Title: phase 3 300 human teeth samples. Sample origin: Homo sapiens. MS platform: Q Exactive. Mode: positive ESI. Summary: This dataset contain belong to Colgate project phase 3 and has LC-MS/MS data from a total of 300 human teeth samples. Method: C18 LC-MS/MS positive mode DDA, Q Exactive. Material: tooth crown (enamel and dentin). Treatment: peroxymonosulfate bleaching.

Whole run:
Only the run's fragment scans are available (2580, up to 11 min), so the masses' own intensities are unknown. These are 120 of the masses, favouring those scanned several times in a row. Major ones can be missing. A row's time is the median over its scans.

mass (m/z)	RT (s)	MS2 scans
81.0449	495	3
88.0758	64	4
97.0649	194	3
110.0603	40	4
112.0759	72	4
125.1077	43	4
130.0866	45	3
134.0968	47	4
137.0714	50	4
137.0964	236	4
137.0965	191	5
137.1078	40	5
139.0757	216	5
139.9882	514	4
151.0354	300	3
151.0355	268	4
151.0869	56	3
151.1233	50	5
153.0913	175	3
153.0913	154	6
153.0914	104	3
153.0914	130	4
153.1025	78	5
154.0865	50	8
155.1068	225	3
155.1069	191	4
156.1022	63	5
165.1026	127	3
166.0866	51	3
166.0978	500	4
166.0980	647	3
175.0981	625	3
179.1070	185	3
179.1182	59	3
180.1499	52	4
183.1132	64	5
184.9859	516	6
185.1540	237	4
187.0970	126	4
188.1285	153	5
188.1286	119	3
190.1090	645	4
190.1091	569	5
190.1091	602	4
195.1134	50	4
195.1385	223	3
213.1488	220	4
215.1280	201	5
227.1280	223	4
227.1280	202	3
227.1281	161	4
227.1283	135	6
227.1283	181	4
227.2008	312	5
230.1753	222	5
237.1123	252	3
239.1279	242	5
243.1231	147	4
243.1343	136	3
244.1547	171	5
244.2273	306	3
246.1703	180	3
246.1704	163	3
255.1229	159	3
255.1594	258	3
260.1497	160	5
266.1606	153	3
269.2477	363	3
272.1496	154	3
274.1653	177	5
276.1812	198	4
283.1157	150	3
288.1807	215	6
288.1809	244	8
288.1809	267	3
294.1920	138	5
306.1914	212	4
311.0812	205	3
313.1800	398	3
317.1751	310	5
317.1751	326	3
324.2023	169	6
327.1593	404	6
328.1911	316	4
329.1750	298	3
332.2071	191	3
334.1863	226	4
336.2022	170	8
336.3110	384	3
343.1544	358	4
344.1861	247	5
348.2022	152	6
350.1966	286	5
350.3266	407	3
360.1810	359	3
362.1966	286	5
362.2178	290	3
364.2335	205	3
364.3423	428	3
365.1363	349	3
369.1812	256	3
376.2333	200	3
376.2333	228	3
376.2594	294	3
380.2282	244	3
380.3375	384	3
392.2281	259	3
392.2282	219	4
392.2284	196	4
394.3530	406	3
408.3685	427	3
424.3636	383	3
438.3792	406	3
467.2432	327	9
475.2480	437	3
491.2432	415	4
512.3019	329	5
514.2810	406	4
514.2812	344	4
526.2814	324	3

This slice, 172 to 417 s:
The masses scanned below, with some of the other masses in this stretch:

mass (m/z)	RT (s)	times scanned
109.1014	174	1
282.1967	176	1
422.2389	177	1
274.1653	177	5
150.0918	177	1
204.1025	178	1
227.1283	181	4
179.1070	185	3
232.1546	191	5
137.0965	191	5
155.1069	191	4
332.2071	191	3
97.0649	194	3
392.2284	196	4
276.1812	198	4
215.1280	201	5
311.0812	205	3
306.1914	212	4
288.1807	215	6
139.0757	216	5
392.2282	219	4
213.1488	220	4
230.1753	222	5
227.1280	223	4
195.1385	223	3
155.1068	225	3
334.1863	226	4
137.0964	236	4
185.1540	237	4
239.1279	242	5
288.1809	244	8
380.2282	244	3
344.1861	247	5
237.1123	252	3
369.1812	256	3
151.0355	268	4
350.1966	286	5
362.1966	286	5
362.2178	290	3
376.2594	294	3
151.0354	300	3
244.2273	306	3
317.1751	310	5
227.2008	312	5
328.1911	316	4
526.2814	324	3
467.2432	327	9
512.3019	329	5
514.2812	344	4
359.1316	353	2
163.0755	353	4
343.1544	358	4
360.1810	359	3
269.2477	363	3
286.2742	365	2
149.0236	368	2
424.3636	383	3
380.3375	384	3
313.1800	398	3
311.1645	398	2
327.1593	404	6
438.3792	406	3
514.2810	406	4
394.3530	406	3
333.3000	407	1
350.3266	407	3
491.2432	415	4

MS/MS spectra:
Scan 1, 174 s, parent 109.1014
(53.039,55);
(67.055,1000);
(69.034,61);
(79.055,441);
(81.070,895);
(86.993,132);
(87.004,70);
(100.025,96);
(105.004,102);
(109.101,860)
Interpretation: Composition C8H13+; not identified further.
Fragment ions: 109.101 = C8H13+ precursor; 81.070 = C6H9+ (C2H4 lost); 79.055 = C6H7+ (C2H6 lost); 67.055 = C5H7+ (C3H6 lost); 53.039 = C4H5+ (C4H8 lost)

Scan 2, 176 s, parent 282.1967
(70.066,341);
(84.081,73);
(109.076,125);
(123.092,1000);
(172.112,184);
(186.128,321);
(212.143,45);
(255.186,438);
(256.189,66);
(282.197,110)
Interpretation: Composition C18H24N3+; not identified further.
Fragment ions: 282.197 = C18H24N3+ precursor; 255.186 = C17H23N2+ (HCN lost); 212.143 = C15H18N+ (C3H6N2 lost); 186.128 = C13H16N+ (C5H8N2 lost); 172.112 = C12H14N+ (C6H10N2 lost); 109.076 = C6H9N2+ (C12H15N lost); 84.081 = C5H10N+ (C13H14N2 lost); 70.066 = C4H8N+

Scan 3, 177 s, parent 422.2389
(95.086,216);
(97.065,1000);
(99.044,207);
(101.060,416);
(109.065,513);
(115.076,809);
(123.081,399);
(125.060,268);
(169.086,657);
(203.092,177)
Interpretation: C19H36NO9+; most likely C19H32O9 as [M+NH4]+. No structure assigned.
Fragment ions: 203.092 = C9H15O5+; 169.086 = C9H13O3+; 125.060 = C7H9O2+; 115.076 = C6H11O2+; 109.065 = C7H9O+; 101.060 = C5H9O2+; 99.044 = C5H7O2+; 97.065 = C6H9O+; 95.086 = C7H11+

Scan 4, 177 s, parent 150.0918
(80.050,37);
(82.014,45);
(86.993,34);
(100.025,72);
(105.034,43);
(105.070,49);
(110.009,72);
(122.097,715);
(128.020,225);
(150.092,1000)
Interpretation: Composition C9H12NO+; not identified further.
Fragment ions: 150.092 = C9H12NO+ precursor; 122.097 = C8H12N+ (CO lost); 105.070 = C8H9+ (CH3NO lost); 105.034 = C7H5O+ (C2H7N lost); 80.050 = C5H6N+ (C4H6O lost)

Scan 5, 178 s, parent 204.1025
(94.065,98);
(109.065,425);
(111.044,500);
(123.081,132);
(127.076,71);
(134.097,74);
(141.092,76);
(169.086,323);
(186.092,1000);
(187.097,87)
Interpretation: C12H14NO2+; most likely C12H13NO2 as [M+H]+. No structure assigned.
Possible structures for C12H13NO2 [M+H]+ (probability): [5-(anilinomethyl)furan-2-yl]methanol, OCc1ccc(CNc2ccccc2)o1, p=0.11; not listed, p=0.89
Fragment ions: 186.092 = C12H12NO+ (H2O lost); 134.097 = C9H12N+ (C3H2O2 lost); 127.076 = C7H11O2+ (C5H3N lost); 111.044 = C6H7O2+ (C6H7N lost); 109.065 = C7H9O+ (C5H5NO lost); 94.065 = C6H8N+ (C6H6O2 lost)

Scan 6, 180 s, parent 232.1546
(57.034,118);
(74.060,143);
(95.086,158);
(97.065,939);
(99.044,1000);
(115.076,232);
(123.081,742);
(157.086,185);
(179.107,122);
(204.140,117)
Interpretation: C11H22NO4+; most likely C11H18O4 as [M+NH4]+. No structure assigned.
Fragment ions: 179.107 = C11H15O2+ (2 H2O + NH3 lost); 157.086 = C8H13O3+ (C3H9NO lost); 115.076 = C6H11O2+ (C5H11NO2 lost); 99.044 = C5H7O2+ (C6H15NO2 lost); 97.065 = C6H9O+ (C5H13NO3 lost); 95.086 = C7H11+ (C4H11NO4 lost); 57.034 = C3H5O+ (C8H17NO3 lost)

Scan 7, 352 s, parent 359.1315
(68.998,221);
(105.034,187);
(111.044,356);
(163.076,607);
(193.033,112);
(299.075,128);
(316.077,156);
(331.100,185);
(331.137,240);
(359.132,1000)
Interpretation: Tentative composition C20H23O4S+.
Fragment ions: 359.132 = C20H23O4S+ precursor; 331.137 = C19H23O3S+ (CO lost); 331.100 = C18H19O4S+ (C2H4 lost); 316.077 = C17H16O4S+•; 299.075 = C17H15O3S+ (C3H8O lost); 193.033 = C10H9O2S+ (C10H14O2 lost); 163.076 = C10H11O2+ (C10H12O2S lost); 111.044 = C6H7O2+; 105.034 = C7H5O+; 68.998 = C3HO2+

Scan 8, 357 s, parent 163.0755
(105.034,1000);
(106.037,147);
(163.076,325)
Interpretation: Composition C10H11O2+; not identified further. May be an in-source fragment.
Fragment ions: 163.076 = C10H11O2+ precursor; 105.034 = C7H5O+ (C3H6O lost)

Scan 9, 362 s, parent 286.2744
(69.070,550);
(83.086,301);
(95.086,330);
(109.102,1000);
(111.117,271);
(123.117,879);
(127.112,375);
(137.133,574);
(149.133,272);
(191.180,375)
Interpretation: C17H36NO2+; most likely C17H32O2 as [M+NH4]+. No structure assigned.
Fragment ions: 191.180 = C14H23+; 149.133 = C11H17+; 137.133 = C10H17+; 127.112 = C8H15O+ (C9H21NO lost); 123.117 = C9H15+; 111.117 = C8H15+ (C9H21NO2 lost); 109.102 = C8H13+; 95.086 = C7H11+; 83.086 = C6H11+; 69.070 = C5H9+

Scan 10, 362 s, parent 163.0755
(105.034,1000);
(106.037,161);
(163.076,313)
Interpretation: Composition C10H11O2+; not identified further. May be an in-source fragment.
Fragment ions: 163.076 = C10H11O2+ precursor; 105.034 = C7H5O+ (C3H6O lost)

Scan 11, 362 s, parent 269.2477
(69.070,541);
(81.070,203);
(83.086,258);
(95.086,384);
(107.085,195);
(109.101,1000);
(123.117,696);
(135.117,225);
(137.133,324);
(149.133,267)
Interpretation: Appears at about the same time as scan 9, and together they fit one molecule, C17H32O2, as [M+NH4]+ there and [M+H]+ here. That would make the ion C17H33O2+.
Possible structures for C17H32O2 [M+H]+ (probability): CC(O)CC1C(C)(O)CCC2C(C)(C)CCCC21C, p=0.16; not listed, p=0.84
Fragment ions: 137.133 = C10H17+ (C7H16O2 lost); 135.117 = C10H15+; 123.117 = C9H15+ (C8H18O2 lost); 109.101 = C8H13+ (C9H20O2 lost); 107.085 = C8H11+; 95.086 = C7H11+ (C10H22O2 lost); 83.086 = C6H11+ (C11H22O2 lost); 81.070 = C6H9+ (C11H24O2 lost); 69.070 = C5H9+

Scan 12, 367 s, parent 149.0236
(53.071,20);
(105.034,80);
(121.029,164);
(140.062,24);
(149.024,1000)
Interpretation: Composition C8H5O3+; not identified further.
Fragment ions: 149.024 = C8H5O3+ precursor; 121.029 = C7H5O2+ (CO lost); 105.034 = C7H5O+ (CO2 lost)

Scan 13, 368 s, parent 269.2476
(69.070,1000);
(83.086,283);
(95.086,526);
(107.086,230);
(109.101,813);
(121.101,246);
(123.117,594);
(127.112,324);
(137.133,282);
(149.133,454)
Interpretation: Appears at about the same time as scan 9, and the two masses fit one molecule, C17H32O2, as [M+NH4]+ there and [M+H]+ here. So this ion is probably C17H33O2+.
Fragment ions: 137.133 = C10H17+ (C7H16O2 lost); 127.112 = C8H15O+ (C9H18O lost); 123.117 = C9H15+ (C8H18O2 lost); 121.101 = C9H13+; 109.101 = C8H13+ (C9H20O2 lost); 107.086 = C8H11+; 95.086 = C7H11+ (C10H22O2 lost); 83.086 = C6H11+ (C11H22O2 lost); 69.070 = C5H9+

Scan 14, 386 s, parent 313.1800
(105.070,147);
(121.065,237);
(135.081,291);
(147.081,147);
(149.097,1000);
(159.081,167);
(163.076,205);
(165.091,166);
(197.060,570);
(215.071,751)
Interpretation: Composition C20H25O3+; not identified further.
Fragment ions: 215.071 = C13H11O3+ (C7H14 lost); 197.060 = C13H9O2+ (C7H16O lost); 165.091 = C10H13O2+ (C10H12O lost); 163.076 = C10H11O2+ (C10H14O lost); 159.081 = C11H11O+ (C9H14O2 lost); 149.097 = C10H13O+ (C10H12O2 lost); 147.081 = C10H11O+ (C10H14O2 lost); 135.081 = C9H11O+ (C11H14O2 lost); 121.065 = C8H9O+ (C12H16O2 lost); 105.070 = C8H9+

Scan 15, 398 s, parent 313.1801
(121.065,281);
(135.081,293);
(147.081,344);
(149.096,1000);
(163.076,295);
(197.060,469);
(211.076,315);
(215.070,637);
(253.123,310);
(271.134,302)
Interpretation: Composition C20H25O3+; not identified further.
Fragment ions: 271.134 = C17H19O3+ (C3H6 lost); 253.123 = C17H17O2+ (C3H8O lost); 215.070 = C13H11O3+ (C7H14 lost); 211.076 = C14H11O2+ (C6H14O lost); 197.060 = C13H9O2+ (C7H16O lost); 163.076 = C10H11O2+ (C10H14O lost); 149.096 = C10H13O+ (C10H12O2 lost); 147.081 = C10H11O+ (C10H14O2 lost); 135.081 = C9H11O+ (C11H14O2 lost); 121.065 = C8H9O+ (C12H16O2 lost)

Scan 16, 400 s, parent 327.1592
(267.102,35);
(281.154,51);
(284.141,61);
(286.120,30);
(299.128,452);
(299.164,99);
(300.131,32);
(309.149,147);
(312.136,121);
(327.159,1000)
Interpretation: Composition C20H23O4+; not identified further.
Fragment ions: 327.159 = C20H23O4+ precursor; 312.136 = C19H20O4+•; 309.149 = C20H21O3+ (H2O lost); 299.164 = C19H23O3+ (CO lost); 299.128 = C18H19O4+ (C2H4 lost); 284.141 = C18H20O3+•; 281.154 = C19H21O2+ (CH2O2 lost); 267.102 = C17H15O3+ (C3H8O lost)

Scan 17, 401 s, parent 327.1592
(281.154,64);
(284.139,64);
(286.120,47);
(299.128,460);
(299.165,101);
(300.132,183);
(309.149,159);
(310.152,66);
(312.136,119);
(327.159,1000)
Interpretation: C20H23O4+; most likely C20H22O4 as [M+H]+. No structure assigned.
Fragment ions: 327.159 = C20H23O4+ precursor; 312.136 = C19H20O4+•; 309.149 = C20H21O3+ (H2O lost); 299.165 = C19H23O3+ (CO lost); 299.128 = C18H19O4+ (C2H4 lost); 286.120 = C17H18O4+•; 281.154 = C19H21O2+ (CH2O2 lost)

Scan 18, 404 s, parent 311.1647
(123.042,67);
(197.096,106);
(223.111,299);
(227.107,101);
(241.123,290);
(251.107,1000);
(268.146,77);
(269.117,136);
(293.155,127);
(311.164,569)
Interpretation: Composition C20H23O3+; not identified further.
Fragment ions: 311.164 = C20H23O3+ precursor; 293.155 = C20H21O2+ (H2O lost); 269.117 = C17H17O3+ (C3H6 lost); 251.107 = C17H15O2+ (C3H8O lost); 241.123 = C16H17O2+ (C4H6O lost); 227.107 = C15H15O2+ (C5H8O lost); 223.111 = C16H15O+ (C4H8O2 lost); 197.096 = C14H13O+ (C6H10O2 lost)

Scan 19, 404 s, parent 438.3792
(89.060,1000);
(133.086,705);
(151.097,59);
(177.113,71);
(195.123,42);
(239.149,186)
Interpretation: C23H52NO6+; most likely C23H48O6 as [M+NH4]+. No structure assigned. Likely class: Organooxygen compounds.
Possible structures for C23H48O6 [M+NH4]+ (probability): 2-[2-[2-[2-(2-tridecoxyethoxy)ethoxy]ethoxy]ethoxy]ethanol, CCCCCCCCCCCCCOCCOCCOCCOCCOCCO, p=0.13; CCCCCCCCCCCC(C)OCCOCCOCCOCCOCCO (in silico), p=0.08; CCCCCCCC(CCCCC)OCCOCCOCCOCCOCCO, p=0.03; not listed, p=0.76
Fragment ions: 239.149 = C10H23O6+ (C13H29N lost); 195.123 = C8H19O5+; 151.097 = C6H15O4+

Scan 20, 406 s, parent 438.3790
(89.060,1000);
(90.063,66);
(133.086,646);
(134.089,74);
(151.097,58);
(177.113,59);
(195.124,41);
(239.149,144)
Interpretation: C23H52NO6+; most likely C23H48O6 as [M+NH4]+. No structure assigned. Likely class: Organooxygen compounds.
Possible structures for C23H48O6 [M+NH4]+ (probability): 2-[2-[2-[2-(2-tridecoxyethoxy)ethoxy]ethoxy]ethoxy]ethanol, CCCCCCCCCCCCCOCCOCCOCCOCCOCCO, p=0.13; CCCCCCCCCCCC(C)OCCOCCOCCOCCOCCO (in silico), p=0.08; CCCCCCCC(CCCCC)OCCOCCOCCOCCOCCO, p=0.03; not listed, p=0.76
Fragment ions: 239.149 = C10H23O6+ (C13H29N lost); 195.124 = C8H19O5+; 151.097 = C6H15O4+

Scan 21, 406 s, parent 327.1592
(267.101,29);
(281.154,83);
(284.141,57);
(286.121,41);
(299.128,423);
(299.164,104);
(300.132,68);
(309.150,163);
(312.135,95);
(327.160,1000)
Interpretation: Composition C20H23O4+; not identified further.
Fragment ions: 327.160 = C20H23O4+ precursor; 312.135 = C19H20O4+•; 309.150 = C20H21O3+ (H2O lost); 299.164 = C19H23O3+ (CO lost); 299.128 = C18H19O4+ (C2H4 lost); 284.141 = C18H20O3+•; 281.154 = C19H21O2+ (CH2O2 lost)

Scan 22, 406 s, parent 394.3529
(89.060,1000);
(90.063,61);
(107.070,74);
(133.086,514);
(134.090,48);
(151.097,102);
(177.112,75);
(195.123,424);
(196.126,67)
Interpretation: C21H48NO5+; most likely C21H44O5 as [M+NH4]+. No structure assigned. Likely class: Organooxygen compounds.
Possible structures for C21H44O5 [M+NH4]+ (probability): 2-[2-[2-(2-tridecoxyethoxy)ethoxy]ethoxy]ethanol, CCCCCCCCCCCCCOCCOCCOCCOCCO, p=0.13; 2-[2-[2-(2-tridecan-7-yloxyethoxy)ethoxy]ethoxy]ethanol, CCCCCCC(CCCCCC)OCCOCCOCCOCCO, p=0.06; CCCCCCCCCCCC(C)OCCOCCOCCOCCO (in silico), p=0.04; not listed, p=0.77
Fragment ions: 195.123 = C8H19O5+ (C13H29N lost); 151.097 = C6H15O4+; 107.070 = C4H11O3+

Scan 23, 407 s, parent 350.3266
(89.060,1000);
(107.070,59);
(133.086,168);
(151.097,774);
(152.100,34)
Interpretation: C19H44NO4+; most likely C19H40O4 as [M+NH4]+. No structure assigned. Likely class: Organooxygen compounds.
Possible structures for C19H40O4 [M+NH4]+ (probability): 2-[2-(2-tridecoxyethoxy)ethoxy]ethanol, CCCCCCCCCCCCCOCCOCCOCCO, p=0.50; 2-[2-(2-tridecan-2-yloxyethoxy)ethoxy]ethanol, CCCCCCCCCCCC(C)OCCOCCOCCO, p=0.09; not listed, p=0.41
Fragment ions: 151.097 = C6H15O4+ (C13H29N lost); 107.070 = C4H11O3+

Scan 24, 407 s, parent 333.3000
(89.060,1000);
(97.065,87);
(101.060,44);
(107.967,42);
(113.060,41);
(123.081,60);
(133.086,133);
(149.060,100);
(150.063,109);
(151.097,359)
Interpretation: Appears at about the same time as scan 23, and the two masses fit one molecule, C19H40O4, as [M+NH4]+ there and [M+H]+ here. [M+H]+ of C19H40O4; a weak lead is 2-[2-(2-tridecoxyethoxy)ethoxy]ethanol, CCCCCCCCCCCCCOCCOCCOCCO or something close to it. Likely class: Organooxygen compounds.
Fragment ions: 151.097 = C6H15O4+ (C13H26 lost); 113.060 = C6H9O2+; 101.060 = C5H9O2+; 97.065 = C6H9O+

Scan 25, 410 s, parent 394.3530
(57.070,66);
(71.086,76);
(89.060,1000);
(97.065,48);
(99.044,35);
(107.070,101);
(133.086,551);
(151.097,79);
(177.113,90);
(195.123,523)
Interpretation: C21H48NO5+; most likely C21H44O5 as [M+NH4]+. No structure assigned. Likely class: Organooxygen compounds.
Possible structures for C21H44O5 [M+NH4]+ (probability): 2-[2-[2-(2-tridecoxyethoxy)ethoxy]ethoxy]ethanol, CCCCCCCCCCCCCOCCOCCOCCOCCO, p=0.13; 2-[2-[2-(2-tridecan-7-yloxyethoxy)ethoxy]ethoxy]ethanol, CCCCCCC(CCCCCC)OCCOCCOCCOCCO, p=0.06; CCCCCCCCCCCC(C)OCCOCCOCCOCCO (in silico), p=0.04; not listed, p=0.77
Fragment ions: 195.123 = C8H19O5+ (C13H29N lost); 151.097 = C6H15O4+; 107.070 = C4H11O3+; 97.065 = C6H9O+; 71.086 = C5H11+; 57.070 = C4H9+

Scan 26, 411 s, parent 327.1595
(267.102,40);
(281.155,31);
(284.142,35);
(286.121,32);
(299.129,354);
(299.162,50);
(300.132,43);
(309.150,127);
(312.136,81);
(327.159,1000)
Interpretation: Composition C20H23O4+; not identified further.
Fragment ions: 327.159 = C20H23O4+ precursor; 312.136 = C19H20O4+•; 309.150 = C20H21O3+ (H2O lost); 299.129 = C18H19O4+ (C2H4 lost); 281.155 = C19H21O2+ (CH2O2 lost); 267.102 = C17H15O3+ (C3H8O lost)

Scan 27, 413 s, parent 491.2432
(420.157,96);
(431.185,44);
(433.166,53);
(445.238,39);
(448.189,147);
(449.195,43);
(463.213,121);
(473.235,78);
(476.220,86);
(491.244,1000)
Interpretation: Formula only (level 4): ion C30H35O6+; adduct uncertain.
Fragment ions: 491.244 = C30H35O6+ precursor; 476.220 = C29H32O6+•; 473.235 = C30H33O5+ (H2O lost); 463.213 = C28H31O6+ (C2H4 lost); 448.189 = C27H28O6+•; 445.238 = C29H33O4+ (CH2O2 lost); 433.166 = C26H25O6+ (C4H10 lost); 431.185 = C27H27O5+ (C3H8O lost); 420.157 = C25H24O6+•

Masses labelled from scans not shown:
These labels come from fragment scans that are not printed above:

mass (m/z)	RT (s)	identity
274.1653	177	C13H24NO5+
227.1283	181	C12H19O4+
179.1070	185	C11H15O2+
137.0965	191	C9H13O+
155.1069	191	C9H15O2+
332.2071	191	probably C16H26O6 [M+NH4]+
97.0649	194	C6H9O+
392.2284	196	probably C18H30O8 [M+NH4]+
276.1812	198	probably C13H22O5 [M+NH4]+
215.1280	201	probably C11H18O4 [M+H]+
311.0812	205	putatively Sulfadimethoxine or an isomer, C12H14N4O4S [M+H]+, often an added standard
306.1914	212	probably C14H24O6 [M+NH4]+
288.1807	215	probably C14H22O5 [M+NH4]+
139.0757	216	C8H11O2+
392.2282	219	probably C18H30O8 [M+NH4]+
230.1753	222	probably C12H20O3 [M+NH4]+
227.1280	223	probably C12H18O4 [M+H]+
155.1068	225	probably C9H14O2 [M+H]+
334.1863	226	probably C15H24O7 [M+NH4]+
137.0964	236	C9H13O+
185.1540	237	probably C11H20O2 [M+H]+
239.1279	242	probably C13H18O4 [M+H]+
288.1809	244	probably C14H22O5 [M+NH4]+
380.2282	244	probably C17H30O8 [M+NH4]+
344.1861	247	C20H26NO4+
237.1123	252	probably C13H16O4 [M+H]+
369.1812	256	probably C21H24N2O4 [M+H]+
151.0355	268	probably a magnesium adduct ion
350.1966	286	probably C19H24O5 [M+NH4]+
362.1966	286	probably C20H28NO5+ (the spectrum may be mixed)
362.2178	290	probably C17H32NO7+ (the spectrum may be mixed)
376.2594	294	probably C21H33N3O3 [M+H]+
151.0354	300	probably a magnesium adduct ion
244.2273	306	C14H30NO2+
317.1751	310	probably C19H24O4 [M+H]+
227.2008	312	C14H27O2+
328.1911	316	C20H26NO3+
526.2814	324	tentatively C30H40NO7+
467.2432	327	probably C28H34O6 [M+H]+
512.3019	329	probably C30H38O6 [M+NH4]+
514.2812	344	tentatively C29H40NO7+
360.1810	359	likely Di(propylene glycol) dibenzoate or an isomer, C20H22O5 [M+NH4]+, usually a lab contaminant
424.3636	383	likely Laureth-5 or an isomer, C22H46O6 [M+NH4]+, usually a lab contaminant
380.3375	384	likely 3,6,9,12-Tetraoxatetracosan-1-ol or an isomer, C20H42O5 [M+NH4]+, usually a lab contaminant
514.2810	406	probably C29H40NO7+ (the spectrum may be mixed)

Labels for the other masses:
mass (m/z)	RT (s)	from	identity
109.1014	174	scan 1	C8H13+
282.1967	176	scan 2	C18H24N3+
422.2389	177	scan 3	probably C19H32O9 [M+NH4]+
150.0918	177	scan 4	C9H12NO+
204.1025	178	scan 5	probably C12H13NO2 [M+H]+
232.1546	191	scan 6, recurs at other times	probably C11H18O4 [M+NH4]+ (perhaps background, or a peak's tail)
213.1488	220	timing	probably [M+H]+ of the molecule that gives 230.1753 (C12H20O3)
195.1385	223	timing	probably [M+H-H2O]+ of the molecule that gives 230.1753 (C12H20O3)
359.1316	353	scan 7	tentatively C20H23O4S+
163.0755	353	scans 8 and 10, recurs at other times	C10H11O2+ (perhaps background, or a peak's tail)
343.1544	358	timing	probably [M+H]+ of the molecule that gives 360.1810 (likely Di(propylene glycol) dibenzoate or an isomer), usually a lab contaminant
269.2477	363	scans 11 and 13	probably C17H32O2 [M+H]+
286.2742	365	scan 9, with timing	probably [M+NH4]+ of the molecule that gives 269.2477 (C17H32O2)
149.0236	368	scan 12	C8H5O3+
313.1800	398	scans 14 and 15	C20H25O3+
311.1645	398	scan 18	C20H23O3+
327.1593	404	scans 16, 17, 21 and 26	probably C20H22O4 [M+H]+
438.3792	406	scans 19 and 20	probably C23H48O6 [M+NH4]+, in a PEG-type series, so probably a contaminant
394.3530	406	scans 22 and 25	probably C21H44O5 [M+NH4]+, in a PEG-type series, so probably a contaminant
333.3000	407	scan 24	tentatively 2-[2-(2-tridecoxyethoxy)ethoxy]ethanol or an isomer, C19H40O4 [M+H]+, usually a lab contaminant
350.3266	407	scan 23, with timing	probably [M+NH4]+ of the molecule that gives 333.3000 (tentatively 2-[2-(2-tridecoxyethoxy)ethoxy]ethanol or an isomer), usually a lab contaminant
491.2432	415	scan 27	C30H35O6+

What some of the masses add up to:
- At 222 s, 3 masses probably come from one molecule, C12H20O3: 230.1753 [M+NH4]+, 213.1488 [M+H]+ and 195.1385 [M+H-H2O]+.
- At 359 s, 2 masses probably come from one molecule, likely Di(propylene glycol) dibenzoate or an isomer (C20H22O5), usually a lab contaminant: 360.1810 [M+NH4]+ and 343.1544 [M+H]+.
- At 363 s, 2 masses probably come from one molecule, C17H32O2: 269.2477 [M+H]+ and 286.2742 [M+NH4]+.
- At 407 s, 2 masses probably come from one molecule, tentatively 2-[2-(2-tridecoxyethoxy)ethoxy]ethanol or an isomer (C19H40O4), usually a lab contaminant: 333.3000 [M+H]+ and 350.3266 [M+NH4]+.